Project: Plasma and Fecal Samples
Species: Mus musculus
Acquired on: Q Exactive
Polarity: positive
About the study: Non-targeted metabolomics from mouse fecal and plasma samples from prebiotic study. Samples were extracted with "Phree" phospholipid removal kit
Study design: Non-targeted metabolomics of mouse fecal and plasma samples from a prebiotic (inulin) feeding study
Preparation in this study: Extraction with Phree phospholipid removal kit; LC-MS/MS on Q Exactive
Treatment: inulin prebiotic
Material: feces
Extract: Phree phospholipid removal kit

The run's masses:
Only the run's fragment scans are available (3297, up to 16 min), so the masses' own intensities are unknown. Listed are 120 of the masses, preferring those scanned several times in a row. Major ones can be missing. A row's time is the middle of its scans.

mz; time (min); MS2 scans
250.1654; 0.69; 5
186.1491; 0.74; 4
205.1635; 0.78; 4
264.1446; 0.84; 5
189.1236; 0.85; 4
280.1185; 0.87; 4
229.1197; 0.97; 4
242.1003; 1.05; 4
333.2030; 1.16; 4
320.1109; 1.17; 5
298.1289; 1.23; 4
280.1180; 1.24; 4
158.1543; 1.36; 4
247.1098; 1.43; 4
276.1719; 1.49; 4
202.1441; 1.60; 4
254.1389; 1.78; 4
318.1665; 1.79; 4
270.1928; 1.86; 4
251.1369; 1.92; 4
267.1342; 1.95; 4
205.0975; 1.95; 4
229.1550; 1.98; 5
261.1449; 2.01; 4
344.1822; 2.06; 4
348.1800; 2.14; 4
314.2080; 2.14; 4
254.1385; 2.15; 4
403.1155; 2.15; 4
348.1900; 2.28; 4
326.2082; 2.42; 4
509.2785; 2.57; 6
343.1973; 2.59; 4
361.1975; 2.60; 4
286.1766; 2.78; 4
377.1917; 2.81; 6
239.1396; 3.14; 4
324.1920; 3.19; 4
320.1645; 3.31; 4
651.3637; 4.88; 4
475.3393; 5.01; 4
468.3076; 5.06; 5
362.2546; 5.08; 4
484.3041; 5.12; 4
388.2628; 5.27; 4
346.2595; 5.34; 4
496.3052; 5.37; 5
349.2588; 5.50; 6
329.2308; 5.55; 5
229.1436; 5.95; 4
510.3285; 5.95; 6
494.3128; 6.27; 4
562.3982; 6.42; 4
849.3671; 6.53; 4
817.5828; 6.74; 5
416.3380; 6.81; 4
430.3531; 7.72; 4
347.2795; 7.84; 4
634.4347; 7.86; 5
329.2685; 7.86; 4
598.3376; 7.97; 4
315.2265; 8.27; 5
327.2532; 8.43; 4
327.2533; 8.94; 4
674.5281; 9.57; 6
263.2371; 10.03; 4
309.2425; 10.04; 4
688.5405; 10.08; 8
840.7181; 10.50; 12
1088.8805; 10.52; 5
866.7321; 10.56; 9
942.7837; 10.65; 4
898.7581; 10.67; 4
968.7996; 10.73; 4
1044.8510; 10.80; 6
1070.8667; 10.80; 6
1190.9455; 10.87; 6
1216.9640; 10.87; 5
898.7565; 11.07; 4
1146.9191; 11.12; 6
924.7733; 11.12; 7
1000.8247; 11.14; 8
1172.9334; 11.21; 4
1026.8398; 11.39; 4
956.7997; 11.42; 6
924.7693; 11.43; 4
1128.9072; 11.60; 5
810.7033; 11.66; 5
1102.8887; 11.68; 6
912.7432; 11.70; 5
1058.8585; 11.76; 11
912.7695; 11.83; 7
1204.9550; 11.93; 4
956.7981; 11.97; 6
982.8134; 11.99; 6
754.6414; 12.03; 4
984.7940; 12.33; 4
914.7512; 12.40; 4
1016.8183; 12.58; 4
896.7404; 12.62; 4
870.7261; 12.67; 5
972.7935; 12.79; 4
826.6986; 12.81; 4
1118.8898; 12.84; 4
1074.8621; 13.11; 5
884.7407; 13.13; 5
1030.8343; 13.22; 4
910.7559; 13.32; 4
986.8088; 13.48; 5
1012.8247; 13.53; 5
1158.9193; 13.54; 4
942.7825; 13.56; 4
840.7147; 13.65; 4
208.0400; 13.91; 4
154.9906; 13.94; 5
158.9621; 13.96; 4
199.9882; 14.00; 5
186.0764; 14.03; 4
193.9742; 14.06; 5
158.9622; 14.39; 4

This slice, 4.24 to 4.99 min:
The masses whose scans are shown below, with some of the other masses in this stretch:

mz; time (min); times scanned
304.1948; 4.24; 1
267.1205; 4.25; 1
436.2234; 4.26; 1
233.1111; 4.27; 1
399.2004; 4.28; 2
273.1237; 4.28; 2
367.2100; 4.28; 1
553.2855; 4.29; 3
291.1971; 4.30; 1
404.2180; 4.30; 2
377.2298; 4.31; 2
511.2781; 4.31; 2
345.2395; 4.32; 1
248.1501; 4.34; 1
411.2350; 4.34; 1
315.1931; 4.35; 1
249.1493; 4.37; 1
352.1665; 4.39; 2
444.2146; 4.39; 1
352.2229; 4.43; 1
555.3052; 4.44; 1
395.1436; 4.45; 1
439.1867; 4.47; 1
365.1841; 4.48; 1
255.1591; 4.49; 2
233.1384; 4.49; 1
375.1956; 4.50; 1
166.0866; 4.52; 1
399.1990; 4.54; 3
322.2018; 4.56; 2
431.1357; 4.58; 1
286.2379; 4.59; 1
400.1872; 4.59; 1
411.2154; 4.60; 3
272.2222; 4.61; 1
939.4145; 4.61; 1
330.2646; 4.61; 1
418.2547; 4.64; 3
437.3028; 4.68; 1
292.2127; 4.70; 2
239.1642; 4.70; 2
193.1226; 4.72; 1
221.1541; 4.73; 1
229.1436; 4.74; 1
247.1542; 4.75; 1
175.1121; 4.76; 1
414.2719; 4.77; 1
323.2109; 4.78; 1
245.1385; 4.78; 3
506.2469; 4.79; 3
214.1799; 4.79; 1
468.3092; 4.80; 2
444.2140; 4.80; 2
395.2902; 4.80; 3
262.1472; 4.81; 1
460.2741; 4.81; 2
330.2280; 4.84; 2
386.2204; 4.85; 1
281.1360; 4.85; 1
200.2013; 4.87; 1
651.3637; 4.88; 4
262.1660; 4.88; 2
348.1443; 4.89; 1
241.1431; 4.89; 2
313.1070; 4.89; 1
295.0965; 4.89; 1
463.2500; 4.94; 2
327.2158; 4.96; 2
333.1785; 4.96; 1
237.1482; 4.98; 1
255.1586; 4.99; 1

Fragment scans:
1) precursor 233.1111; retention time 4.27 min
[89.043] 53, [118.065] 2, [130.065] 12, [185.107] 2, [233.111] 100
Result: Ion formula probably C13H17N2S+. Confidence 0.74.
Assigned peaks:
- 233.111 C13H17N2S+ precursor
- 185.107 C12H13N2+ (CH4S lost)
- 130.065 C9H8N+ (C4H9NS lost)
- 118.065 C8H8N+ (C5H9NS lost)
- 89.043 C4H9S+ (C9H8N2 lost)
Structure candidates for C13H18N2OS [M+H-H2O]+, most likely first:
- 3-(4-aminophenyl)-N-(3-methylsulfanylpropyl)prop-2-enamide, CSCCCNC(=O)C=Cc1ccc(N)cc1 0.15
- CSCCCNC(=O)C1Cc2ccccc2N1 0.08
- none of these 0.77

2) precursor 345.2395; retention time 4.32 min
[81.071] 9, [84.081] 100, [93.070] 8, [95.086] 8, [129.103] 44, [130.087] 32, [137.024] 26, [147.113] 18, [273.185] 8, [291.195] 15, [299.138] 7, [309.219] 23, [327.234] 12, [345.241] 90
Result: C17H33N2O5+; most likely C17H32N2O5 as [M+H]+. No structure assigned. Confidence 0.74.
Assigned peaks:
- 345.241 C17H33N2O5+ precursor
- 309.219 C17H29N2O3+ (2 H2O lost)
- 147.113 C6H15N2O2+ (C11H18O3 lost)
- 137.024 C7H5O3+
- 130.087 C6H12NO2+
- 129.103 C6H13N2O+
- 95.086 C7H11+
- 93.070 C7H9+
- 84.081 C5H10N+
- 81.071 C6H9+
Structure candidates for C17H32N2O5 [M+H]+, most likely first:
- NCCCCC(NC(=O)CCCCCCCCCC(=O)O)C(=O)O (in silico) 0.13
- none of these 0.87

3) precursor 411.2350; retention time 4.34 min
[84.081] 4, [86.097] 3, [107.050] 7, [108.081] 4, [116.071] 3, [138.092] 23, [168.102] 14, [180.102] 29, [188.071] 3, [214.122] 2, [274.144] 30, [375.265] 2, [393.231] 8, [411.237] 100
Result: By mass alone: 116.071 C5H10NO2+, 108.081 C7H10N+, 107.050 C7H7O+, 86.097 C5H12N+, 84.081 C5H10N+. No formula scored well. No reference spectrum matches.

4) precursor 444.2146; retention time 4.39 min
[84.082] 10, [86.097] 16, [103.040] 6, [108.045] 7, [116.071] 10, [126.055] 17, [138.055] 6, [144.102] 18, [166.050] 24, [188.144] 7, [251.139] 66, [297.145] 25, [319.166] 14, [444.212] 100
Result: C23H30N3O6+; most likely C23H29N3O6 as [M+H]+. No structure assigned. Confidence 0.90. Class: Carboxylic acids and derivatives.
Assigned peaks:
- 444.212 C23H30N3O6+ precursor
- 319.166 C17H23N2O4+ (C6H7NO2 lost)
- 297.145 C14H21N2O5+ (C9H9NO lost)
- 251.139 C13H19N2O3+ (C10H11NO3 lost)
- 188.144 C13H18N+
- 166.050 C8H8NO3+
- 144.102 C7H14NO2+
- 138.055 C7H8NO2+
- 126.055 C6H8NO2+
- 116.071 C5H10NO2+
- 108.045 C6H6NO+
- 103.040 C4H7O3+
- 86.097 C5H12N+
- 84.082 C5H10N+

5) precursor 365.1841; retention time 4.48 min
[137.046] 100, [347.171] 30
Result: C17H25N4O5+; most likely C17H24N4O5 as [M+H]+. No structure assigned. Confidence 0.94. Class: Purine nucleosides.
Assigned peaks:
- 347.171 C17H23N4O4+ (H2O lost)
- 137.046 C5H5N4O+

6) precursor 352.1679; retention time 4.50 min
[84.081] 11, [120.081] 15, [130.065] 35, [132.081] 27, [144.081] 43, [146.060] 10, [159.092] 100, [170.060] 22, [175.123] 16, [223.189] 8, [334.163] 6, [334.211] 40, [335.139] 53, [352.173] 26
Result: Formula C20H21N3O3, ion [M+H]+. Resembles Trp-Phe (NC(Cc1c[nH]c2ccccc12)C(=O)NC(Cc1ccccc1)C(=O)O) but not peak for peak; possibly an isomer. Belongs to Organic acids and derivatives / Carboxylic acids and derivatives.
Assigned peaks:
- 335.139 C20H19N2O3+ (NH3 lost)
- 170.060 C11H8NO+ (C9H14N2O2 lost)
- 159.092 C10H11N2+ (C10H11NO3 lost)
- 146.060 C9H8NO+
- 144.081 C10H10N+
- 132.081 C9H10N+
- 130.065 C9H8N+
- 120.081 C8H10N+

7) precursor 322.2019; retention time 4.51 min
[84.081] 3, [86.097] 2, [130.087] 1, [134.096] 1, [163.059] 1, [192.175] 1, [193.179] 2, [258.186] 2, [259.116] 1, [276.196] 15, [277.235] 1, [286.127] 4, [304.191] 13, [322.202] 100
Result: C18H28NO4+; most likely C18H27NO4 as [M+H]+. No structure assigned. Confidence 0.83.
Assigned peaks:
- 322.202 C18H28NO4+ precursor
- 304.191 C18H26NO3+ (H2O lost)
- 276.196 C17H26NO2+ (CH2O2 lost)
- 258.186 C17H24NO+ (CH2O2 + H2O lost)
- 192.175 C13H22N+ (C5H6O4 lost)
- 134.096 C9H12N+ (C9H16O4 lost)
- 130.087 C6H12NO2+ (C12H16O2 lost)
- 86.097 C5H12N+
- 84.081 C5H10N+
Structure candidates for C18H27NO4 [M+H]+, most likely first:
- CC(C)(C)c1ccc(CCCNC(CCC(=O)O)C(=O)O)cc1 0.16
- none of these 0.84

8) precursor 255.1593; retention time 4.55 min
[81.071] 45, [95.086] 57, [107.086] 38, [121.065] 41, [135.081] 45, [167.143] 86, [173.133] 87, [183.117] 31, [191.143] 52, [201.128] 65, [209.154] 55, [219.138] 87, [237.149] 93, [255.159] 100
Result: The ion is C14H23O4+. Confidence 1.00.
Assigned peaks:
- 255.159 C14H23O4+ precursor
- 237.149 C14H21O3+ (H2O lost)
- 219.138 C14H19O2+ (2 H2O lost)
- 209.154 C13H21O2+ (CH2O2 lost)
- 201.128 C14H17O+ (3 H2O lost)
- 191.143 C13H19O+ (CH2O2 + H2O lost)
- 183.117 C14H15+
- 173.133 C13H17+
- 167.143 C11H19O+ (C3H4O3 lost)
- 135.081 C9H11O+ (C5H12O3 lost)
- 121.065 C8H9O+ (C6H14O3 lost)
- 107.086 C8H11+ (C6H12O4 lost)
- 95.086 C7H11+ (C7H12O4 lost)
- 81.071 C6H9+ (C8H14O4 lost)

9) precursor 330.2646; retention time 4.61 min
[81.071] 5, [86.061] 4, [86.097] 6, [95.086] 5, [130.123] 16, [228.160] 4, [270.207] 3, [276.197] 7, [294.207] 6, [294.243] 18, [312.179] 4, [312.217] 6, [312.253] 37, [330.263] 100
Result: C18H36NO4+; most likely C18H35NO4 as [M+H]+. No structure assigned. Confidence 0.82.
Assigned peaks:
- 330.263 C18H36NO4+ precursor
- 312.253 C18H34NO3+ (H2O lost)
- 294.243 C18H32NO2+ (2 H2O lost)
- 270.207 C15H28NO3+ (C3H8O lost)
- 228.160 C12H22NO3+ (C6H14O lost)
- 130.123 C7H16NO+
- 95.086 C7H11+
- 86.097 C5H12N+
- 86.061 C4H8NO+
- 81.071 C6H9+

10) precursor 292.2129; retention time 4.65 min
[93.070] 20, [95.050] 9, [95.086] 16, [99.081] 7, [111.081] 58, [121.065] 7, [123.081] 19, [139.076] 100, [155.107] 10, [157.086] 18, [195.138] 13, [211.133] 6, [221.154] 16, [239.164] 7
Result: C14H30NO5+; most likely C14H26O5 as [M+NH4]+. No structure assigned. Confidence 0.94.
Assigned peaks:
- 239.164 C14H23O3+ (2 H2O + NH3 lost)
- 221.154 C14H21O2+
- 211.133 C12H19O3+
- 195.138 C12H19O2+
- 157.086 C8H13O3+
- 155.107 C9H15O2+
- 139.076 C8H11O2+
- 123.081 C8H11O+
- 121.065 C8H9O+
- 111.081 C7H11O+
- 99.081 C6H11O+ (C8H19NO4 lost)
- 95.086 C7H11+
- 95.050 C6H7O+
- 93.070 C7H9+
Structure candidates for C14H26O5 [M+NH4]+, most likely first:
- CCCCCC(O)C1CC(O)C(CCCC(=O)O)O1 0.15
- none of these 0.85

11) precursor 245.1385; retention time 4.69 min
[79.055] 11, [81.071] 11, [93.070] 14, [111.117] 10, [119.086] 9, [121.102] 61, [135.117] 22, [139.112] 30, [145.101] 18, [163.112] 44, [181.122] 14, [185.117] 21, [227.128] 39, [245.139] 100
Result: C12H21O5+; most likely C12H20O5 as [M+H]+. No structure assigned. Confidence 0.93.
Assigned peaks:
- 245.139 C12H21O5+ precursor
- 227.128 C12H19O4+ (H2O lost)
- 185.117 C10H17O3+ (C2H4O2 lost)
- 181.122 C11H17O2+ (CH2O2 + H2O lost)
- 163.112 C11H15O+
- 145.101 C11H13+
- 139.112 C9H15O+ (C3H6O4 lost)
- 135.117 C10H15+ (C2H6O5 lost)
- 121.102 C9H13+ (C3H8O5 lost)
- 119.086 C9H11+
- 111.117 C8H15+ (C4H6O5 lost)
- 93.070 C7H9+ (C5H12O5 lost)
- 81.071 C6H9+ (C6H12O5 lost)
- 79.055 C6H7+ (C6H14O5 lost)
Structure candidates for C12H20O5 [M+H]+, most likely first:
- Pandangolide 1a, CC1CCCCCC(O)C(=O)C(O)CC(=O)O1 0.05
- 6-[5-(carboxymethyl)oxolan-2-yl]hexanoic acid, O=C(O)CCCCCC1CCC(CC(=O)O)O1 0.05
- O=C(O)CCCCCCCC1OC(=O)CC1O 0.03
- none of these 0.87

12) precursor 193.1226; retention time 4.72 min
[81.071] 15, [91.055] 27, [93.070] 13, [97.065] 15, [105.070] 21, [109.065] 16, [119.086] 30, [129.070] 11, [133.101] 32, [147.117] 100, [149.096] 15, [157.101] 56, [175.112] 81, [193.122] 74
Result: The ion is C12H17O2+. Possibly formed in the source. Confidence 1.00.
Assigned peaks:
- 193.122 C12H17O2+ precursor
- 175.112 C12H15O+ (H2O lost)
- 157.101 C12H13+ (2 H2O lost)
- 149.096 C10H13O+ (C2H4O lost)
- 147.117 C11H15+ (CH2O2 lost)
- 133.101 C10H13+ (C2H4O2 lost)
- 129.070 C10H9+
- 119.086 C9H11+ (C3H6O2 lost)
- 109.065 C7H9O+ (C5H8O lost)
- 105.070 C8H9+ (C4H8O2 lost)
- 97.065 C6H9O+ (C6H8O lost)
- 93.070 C7H9+ (C5H8O2 lost)
- 91.055 C7H7+ (C5H10O2 lost)
- 81.071 C6H9+ (C6H8O2 lost)

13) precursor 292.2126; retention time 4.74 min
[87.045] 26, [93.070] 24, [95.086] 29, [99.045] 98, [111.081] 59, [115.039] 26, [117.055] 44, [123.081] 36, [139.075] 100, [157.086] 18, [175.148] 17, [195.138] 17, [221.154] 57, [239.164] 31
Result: A weak lead: FA 14:1;O3, C14H26O5, [M+NH4]+. Confidence 0.59.
Assigned peaks:
- 239.164 C14H23O3+ (2 H2O + NH3 lost)
- 221.154 C14H21O2+
- 195.138 C12H19O2+
- 175.148 C13H19+
- 157.086 C8H13O3+
- 139.075 C8H11O2+
- 123.081 C8H11O+
- 117.055 C5H9O3+ (C9H21NO2 lost)
- 115.039 C5H7O3+
- 111.081 C7H11O+
- 99.045 C5H7O2+
- 95.086 C7H11+
- 93.070 C7H9+
- 87.045 C4H7O2+

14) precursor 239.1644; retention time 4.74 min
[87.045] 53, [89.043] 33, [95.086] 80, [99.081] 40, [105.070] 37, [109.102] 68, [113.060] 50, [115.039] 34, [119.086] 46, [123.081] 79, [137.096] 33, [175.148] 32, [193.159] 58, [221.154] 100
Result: Appears at about the same time as scan 13, and the two masses fit one molecule, C14H26O5, as [M+NH4]+ there and [M+H-2H2O]+ here. The ion is then C14H23O3+.
Assigned peaks:
- 221.154 C14H21O2+ (H2O lost)
- 193.159 C13H21O+ (CH2O2 lost)
- 175.148 C13H19+ (CH2O2 + H2O lost)
- 137.096 C9H13O+ (C5H10O2 lost)
- 123.081 C8H11O+ (C6H12O2 lost)
- 119.086 C9H11+ (C5H12O3 lost)
- 113.060 C6H9O2+ (C8H14O lost)
- 109.102 C8H13+ (C6H10O3 lost)
- 105.070 C8H9+ (C6H14O3 lost)
- 99.081 C6H11O+ (C8H12O2 lost)
- 95.086 C7H11+ (C7H12O3 lost)
- 87.045 C4H7O2+ (C10H16O lost)

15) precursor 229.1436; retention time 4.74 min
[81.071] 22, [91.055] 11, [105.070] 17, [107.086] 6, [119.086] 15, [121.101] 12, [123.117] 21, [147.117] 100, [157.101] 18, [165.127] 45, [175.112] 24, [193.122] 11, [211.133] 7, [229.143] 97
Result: Tentative: FA 12:2;O2 (C12H20O4, [M+H]+). Only the carbons, unsaturation and extra oxygens of the chain are known.
Assigned peaks:
- 229.143 C12H21O4+ precursor
- 193.122 C12H17O2+ (2 H2O lost)
- 175.112 C12H15O+ (3 H2O lost)
- 165.127 C11H17O+ (CH2O2 + H2O lost)
- 157.101 C12H13+
- 147.117 C11H15+
- 123.117 C9H15+ (C3H6O4 lost)
- 121.101 C9H13+ (C3H8O4 lost)
- 119.086 C9H11+
- 107.086 C8H11+ (C4H10O4 lost)
- 105.070 C8H9+
- 91.055 C7H7+
- 81.071 C6H9+ (C6H12O4 lost)

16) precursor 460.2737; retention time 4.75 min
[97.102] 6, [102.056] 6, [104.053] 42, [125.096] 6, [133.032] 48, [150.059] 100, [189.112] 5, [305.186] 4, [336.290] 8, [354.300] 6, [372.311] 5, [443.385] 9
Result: Ion formula probably C23H42NO6S+. A better scan would help confirm this. Confidence 0.60.
Assigned peaks:
- 372.311 C21H42NO4+ (C2O2S lost)
- 354.300 C21H40NO3+ (C2H2O3S lost)
- 336.290 C21H38NO2+ (C2H4O4S lost)
- 189.112 C9H17O4+
- 150.059 C5H12NO2S+
- 133.032 C5H9O2S+
- 125.096 C8H13O+
- 104.053 C4H10NS+
- 102.056 C4H8NO2+
- 97.102 C7H13+

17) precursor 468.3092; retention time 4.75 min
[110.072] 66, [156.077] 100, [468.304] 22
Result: C24H42N3O6+; most likely C24H41N3O6 as [M+H]+. No structure assigned. Confidence 0.97. Class: Carboxylic acids and derivatives.
Assigned peaks:
- 468.304 C24H42N3O6+ precursor
- 156.077 C6H10N3O2+
- 110.072 C5H8N3+

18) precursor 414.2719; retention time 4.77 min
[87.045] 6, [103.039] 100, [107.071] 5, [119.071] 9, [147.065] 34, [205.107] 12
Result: Ion formula probably C18H40NO9+. Confidence 0.61.
Assigned peaks:
- 205.107 C9H17O5+
- 147.065 C6H11O4+
- 119.071 C5H11O3+
- 107.071 C4H11O3+
- 103.039 C4H7O3+
- 87.045 C4H7O2+

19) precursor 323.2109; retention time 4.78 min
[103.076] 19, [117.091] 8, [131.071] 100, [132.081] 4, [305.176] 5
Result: By mass alone: 117.091 C6H13O2+, 103.076 C5H11O2+. No formula scored well. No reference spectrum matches.

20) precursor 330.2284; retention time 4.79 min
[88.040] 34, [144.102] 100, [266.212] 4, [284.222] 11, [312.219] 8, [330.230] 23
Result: C17H32NO5+; most likely C17H31NO5 as [M+H]+. No structure assigned. Confidence 0.73.
Assigned peaks:
- 330.230 C17H32NO5+ precursor
- 312.219 C17H30NO4+ (H2O lost)
- 284.222 C16H30NO3+ (CH2O2 lost)
- 266.212 C16H28NO2+ (CH2O2 + H2O lost)
- 144.102 C7H14NO2+ (C10H18O3 lost)
- 88.040 C3H6NO2+

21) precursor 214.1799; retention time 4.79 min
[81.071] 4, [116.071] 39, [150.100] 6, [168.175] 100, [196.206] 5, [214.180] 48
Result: C12H24NO2+; most likely C12H23NO2 as [M+H]+. No structure assigned. Confidence 0.99. Class: Carboxylic acids and derivatives.
Assigned peaks:
- 214.180 C12H24NO2+ precursor
- 168.175 C11H22N+ (CH2O2 lost)
- 116.071 C5H10NO2+ (C7H14 lost)
- 81.071 C6H9+ (C6H15NO2 lost)
Structure candidates for C12H23NO2 [M+H]+, most likely first:
- 1-(3-methylbutylamino)cyclohexane-1-carboxylic acid, CC(C)CCNC1(C(=O)O)CCCCC1 0.09
- 1-heptan-2-ylpyrrolidine-2-carboxylic acid, CCCCCC(C)N1CCCC1C(=O)O 0.05
- CCC=CCCCNC(C(=O)O)C(C)C 0.05
- none of these 0.81

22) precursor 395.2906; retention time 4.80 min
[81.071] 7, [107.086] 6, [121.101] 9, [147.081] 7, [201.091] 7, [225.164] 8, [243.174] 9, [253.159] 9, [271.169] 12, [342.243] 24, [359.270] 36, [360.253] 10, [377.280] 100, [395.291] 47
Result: C22H39N2O4+; most likely C22H38N2O4 as [M+H]+. No structure assigned. Confidence 0.92.
Assigned peaks:
- 395.291 C22H39N2O4+ precursor
- 377.280 C22H37N2O3+ (H2O lost)
- 360.253 C22H34NO3+ (H2O + NH3 lost)
- 359.270 C22H35N2O2+ (2 H2O lost)
- 342.243 C22H32NO2+ (2 H2O + NH3 lost)
- 201.091 C13H13O2+
- 147.081 C10H11O+
- 121.101 C9H13+
- 107.086 C8H11+
- 81.071 C6H9+

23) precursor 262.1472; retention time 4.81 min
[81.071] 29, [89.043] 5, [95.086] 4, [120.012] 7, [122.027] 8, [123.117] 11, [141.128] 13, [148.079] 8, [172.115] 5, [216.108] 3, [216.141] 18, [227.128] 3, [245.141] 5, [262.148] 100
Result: [M+H]+ of C12H23NO3S; best candidate, uncertain: CCCCCC(O)C=CCNC(CS)C(=O)O. Confidence 0.55. Class: Carboxylic acids and derivatives.
Assigned peaks:
- 262.148 C12H24NO3S+ precursor
- 216.141 C11H22NOS+ (CH2O2 lost)
- 172.115 C9H18NS+ (C3H6O3 lost)
- 148.079 C6H14NOS+ (C6H10O2 lost)
- 141.128 C9H17O+ (C3H7NO2S lost)
- 123.117 C9H15+ (C3H9NO3S lost)
- 122.027 C3H8NO2S+ (C9H16O lost)
- 120.012 C3H6NO2S+ (C9H18O lost)
- 95.086 C7H11+ (C5H13NO3S lost)
- 89.043 C4H9S+ (C8H15NO3 lost)
- 81.071 C6H9+ (C6H15NO3S lost)
Structure candidates for C12H23NO3S [M+H]+, most likely first:
- CCCCCC(O)C=CCNC(CS)C(=O)O 0.55
- none of these 0.45

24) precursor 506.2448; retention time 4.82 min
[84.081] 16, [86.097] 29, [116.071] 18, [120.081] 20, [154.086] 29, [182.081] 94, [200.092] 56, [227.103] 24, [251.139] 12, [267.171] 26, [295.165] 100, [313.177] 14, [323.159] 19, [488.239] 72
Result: By mass alone: 120.081 C8H10N+, 116.071 C5H10NO2+, 86.097 C5H12N+, 84.081 C5H10N+. No formula scored well. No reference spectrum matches.

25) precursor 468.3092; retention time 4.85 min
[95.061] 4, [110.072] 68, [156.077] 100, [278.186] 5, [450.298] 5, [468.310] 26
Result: C24H42N3O6+; most likely C24H41N3O6 as [M+H]+. No structure assigned. Confidence 0.96. Class: Carboxylic acids and derivatives.
Assigned peaks:
- 468.310 C24H42N3O6+ precursor
- 450.298 C24H40N3O5+ (H2O lost)
- 278.186 C15H24N3O2+ (C9H18O4 lost)
- 156.077 C6H10N3O2+
- 110.072 C5H8N3+
- 95.061 C5H7N2+

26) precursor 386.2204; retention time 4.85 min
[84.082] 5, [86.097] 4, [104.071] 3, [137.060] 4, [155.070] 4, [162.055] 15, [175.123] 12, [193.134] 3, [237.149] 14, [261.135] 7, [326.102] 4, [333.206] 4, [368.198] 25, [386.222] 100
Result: By mass alone: 104.071 C4H10NO2+, 86.097 C5H12N+, 84.082 C5H10N+. No formula scored well. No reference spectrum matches.

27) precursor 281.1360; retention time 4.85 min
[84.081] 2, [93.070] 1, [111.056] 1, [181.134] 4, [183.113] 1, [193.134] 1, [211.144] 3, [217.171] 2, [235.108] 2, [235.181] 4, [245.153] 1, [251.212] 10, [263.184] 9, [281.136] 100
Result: By mass alone: 111.056 C5H7N2O+, 93.070 C7H9+, 84.081 C5H10N+. No formula scored well. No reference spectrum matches.

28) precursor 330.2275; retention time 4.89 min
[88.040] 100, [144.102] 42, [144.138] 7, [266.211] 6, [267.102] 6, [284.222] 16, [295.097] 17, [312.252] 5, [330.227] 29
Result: C17H32NO5+; most likely C17H31NO5 as [M+H]+. No structure assigned. Confidence 0.83.
Assigned peaks:
- 330.227 C17H32NO5+ precursor
- 284.222 C16H30NO3+ (CH2O2 lost)
- 266.211 C16H28NO2+ (CH2O2 + H2O lost)
- 144.138 C8H18NO+ (C9H14O4 lost)
- 144.102 C7H14NO2+ (C10H18O3 lost)
- 88.040 C3H6NO2+

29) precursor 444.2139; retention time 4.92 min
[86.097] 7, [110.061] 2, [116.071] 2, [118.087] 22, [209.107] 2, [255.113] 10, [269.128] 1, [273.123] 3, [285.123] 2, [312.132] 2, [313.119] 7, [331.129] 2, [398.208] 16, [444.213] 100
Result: Tentatively CC(C)CC(NC(Cc1cncn1C(Cc1ccccc1)C1=COCO1)C(=O)O)C(=O)O or a related isomer (C23H29N3O6, [M+H]+). Confidence 0.50. Class: Carboxylic acids and derivatives.
Assigned peaks:
- 444.213 C23H30N3O6+ precursor
- 398.208 C22H28N3O4+ (CH2O2 lost)
- 331.129 C17H19N2O5+ (C6H11NO lost)
- 313.119 C17H17N2O4+ (C6H13NO2 lost)
- 285.123 C16H17N2O3+ (C7H13NO3 lost)
- 273.123 C15H17N2O3+ (C8H13NO3 lost)
- 269.128 C16H17N2O2+ (C7H13NO4 lost)
- 255.113 C15H15N2O2+ (C8H15NO4 lost)
- 209.107 C14H13N2+
- 118.087 C5H12NO2+
- 116.071 C5H10NO2+
- 110.061 C6H8NO+
- 86.097 C5H12N+

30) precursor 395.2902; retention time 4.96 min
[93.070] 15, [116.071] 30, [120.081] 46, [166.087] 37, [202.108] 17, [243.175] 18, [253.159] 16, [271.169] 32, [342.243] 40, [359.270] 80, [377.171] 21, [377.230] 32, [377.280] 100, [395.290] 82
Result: C22H39N2O4+; most likely C22H38N2O4 as [M+H]+. No structure assigned. Confidence 0.88.
Assigned peaks:
- 395.290 C22H39N2O4+ precursor
- 377.280 C22H37N2O3+ (H2O lost)
- 359.270 C22H35N2O2+ (2 H2O lost)
- 342.243 C22H32NO2+ (2 H2O + NH3 lost)
- 202.108 C9H16NO4+ (C13H23N lost)
- 166.087 C9H12NO2+
- 120.081 C8H10N+
- 116.071 C5H10NO2+
- 93.070 C7H9+

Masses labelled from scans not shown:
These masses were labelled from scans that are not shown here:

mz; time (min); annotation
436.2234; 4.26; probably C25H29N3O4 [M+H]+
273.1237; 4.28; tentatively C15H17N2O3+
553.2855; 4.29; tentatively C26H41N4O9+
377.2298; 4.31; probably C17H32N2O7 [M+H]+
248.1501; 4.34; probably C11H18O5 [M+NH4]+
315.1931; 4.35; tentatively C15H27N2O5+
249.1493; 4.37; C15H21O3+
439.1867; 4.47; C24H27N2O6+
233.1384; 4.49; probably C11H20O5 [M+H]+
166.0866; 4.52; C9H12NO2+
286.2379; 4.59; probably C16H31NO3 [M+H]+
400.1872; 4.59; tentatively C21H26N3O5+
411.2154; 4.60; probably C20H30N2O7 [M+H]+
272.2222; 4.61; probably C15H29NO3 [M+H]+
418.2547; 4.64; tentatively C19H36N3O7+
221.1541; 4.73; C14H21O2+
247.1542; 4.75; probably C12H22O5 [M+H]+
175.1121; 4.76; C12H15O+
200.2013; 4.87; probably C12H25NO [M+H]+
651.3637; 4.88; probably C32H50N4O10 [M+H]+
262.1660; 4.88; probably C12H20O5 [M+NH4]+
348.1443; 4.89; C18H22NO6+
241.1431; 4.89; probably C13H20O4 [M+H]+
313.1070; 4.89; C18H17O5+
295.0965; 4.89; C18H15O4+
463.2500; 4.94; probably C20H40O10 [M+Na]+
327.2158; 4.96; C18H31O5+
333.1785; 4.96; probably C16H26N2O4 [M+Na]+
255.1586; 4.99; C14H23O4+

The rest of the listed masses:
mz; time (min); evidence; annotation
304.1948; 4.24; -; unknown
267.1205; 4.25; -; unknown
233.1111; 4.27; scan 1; tentatively C13H17N2S+
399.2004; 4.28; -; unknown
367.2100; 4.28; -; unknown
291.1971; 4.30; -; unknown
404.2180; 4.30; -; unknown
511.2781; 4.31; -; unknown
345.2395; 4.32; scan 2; probably C17H32N2O5 [M+H]+
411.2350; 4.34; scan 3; unknown
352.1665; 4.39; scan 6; tentatively Trp-Phe or an isomer, C20H21N3O3 [M+H]+
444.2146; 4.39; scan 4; probably C23H29N3O6 [M+H]+
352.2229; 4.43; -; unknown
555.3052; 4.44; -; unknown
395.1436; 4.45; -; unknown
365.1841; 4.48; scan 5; probably C17H24N4O5 [M+H]+
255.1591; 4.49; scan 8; C14H23O4+
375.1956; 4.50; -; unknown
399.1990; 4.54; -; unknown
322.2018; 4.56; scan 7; probably C18H27NO4 [M+H]+
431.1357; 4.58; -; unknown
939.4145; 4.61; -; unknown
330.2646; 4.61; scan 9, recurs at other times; probably C18H35NO4 [M+H]+ (perhaps background, or a peak's tail)
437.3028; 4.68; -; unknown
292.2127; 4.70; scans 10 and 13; tentatively FA 14:1;O3, C14H26O5 [M+NH4]+
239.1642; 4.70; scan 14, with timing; probably [M+H-2H2O]+ of the molecule that gives 292.2127 (tentatively FA 14:1;O3)
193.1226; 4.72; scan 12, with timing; probably [M+H-2H2O]+ of the molecule that gives 229.1436 (tentatively FA 12:2;O2 or an isomer)
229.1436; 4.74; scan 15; tentatively FA 12:2;O2 or an isomer, C12H20O4 [M+H]+
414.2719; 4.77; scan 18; tentatively C18H40NO9+
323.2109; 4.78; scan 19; unknown
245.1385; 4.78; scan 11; probably C12H20O5 [M+H]+
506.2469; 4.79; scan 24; unknown
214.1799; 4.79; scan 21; probably C12H23NO2 [M+H]+
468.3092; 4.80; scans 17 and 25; probably C24H41N3O6 [M+H]+
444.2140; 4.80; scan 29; tentatively CC(C)CC(NC(Cc1cncn1C(Cc1ccccc1)C1=COCO1)C(=O)O)C(=O)O or an isomer, C23H29N3O6 [M+H]+
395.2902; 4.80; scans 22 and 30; probably C22H38N2O4 [M+H]+
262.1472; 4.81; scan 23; tentatively CCCCCC(O)C=CCNC(CS)C(=O)O, C12H23NO3S [M+H]+
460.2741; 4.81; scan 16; tentatively C23H42NO6S+
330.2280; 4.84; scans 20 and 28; probably C17H31NO5 [M+H]+
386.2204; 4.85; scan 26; unknown
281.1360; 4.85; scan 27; unknown
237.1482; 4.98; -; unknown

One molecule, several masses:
- At 4.70 min, 2 masses probably come from one molecule, tentatively FA 14:1;O3 (C14H26O5): 292.2127 [M+NH4]+ and 239.1642 [M+H-2H2O]+.
- At 4.74 min, 2 masses probably come from one molecule, tentatively FA 12:2;O2 or an isomer (C12H20O4): 229.1436 [M+H]+ and 193.1226 [M+H-2H2O]+.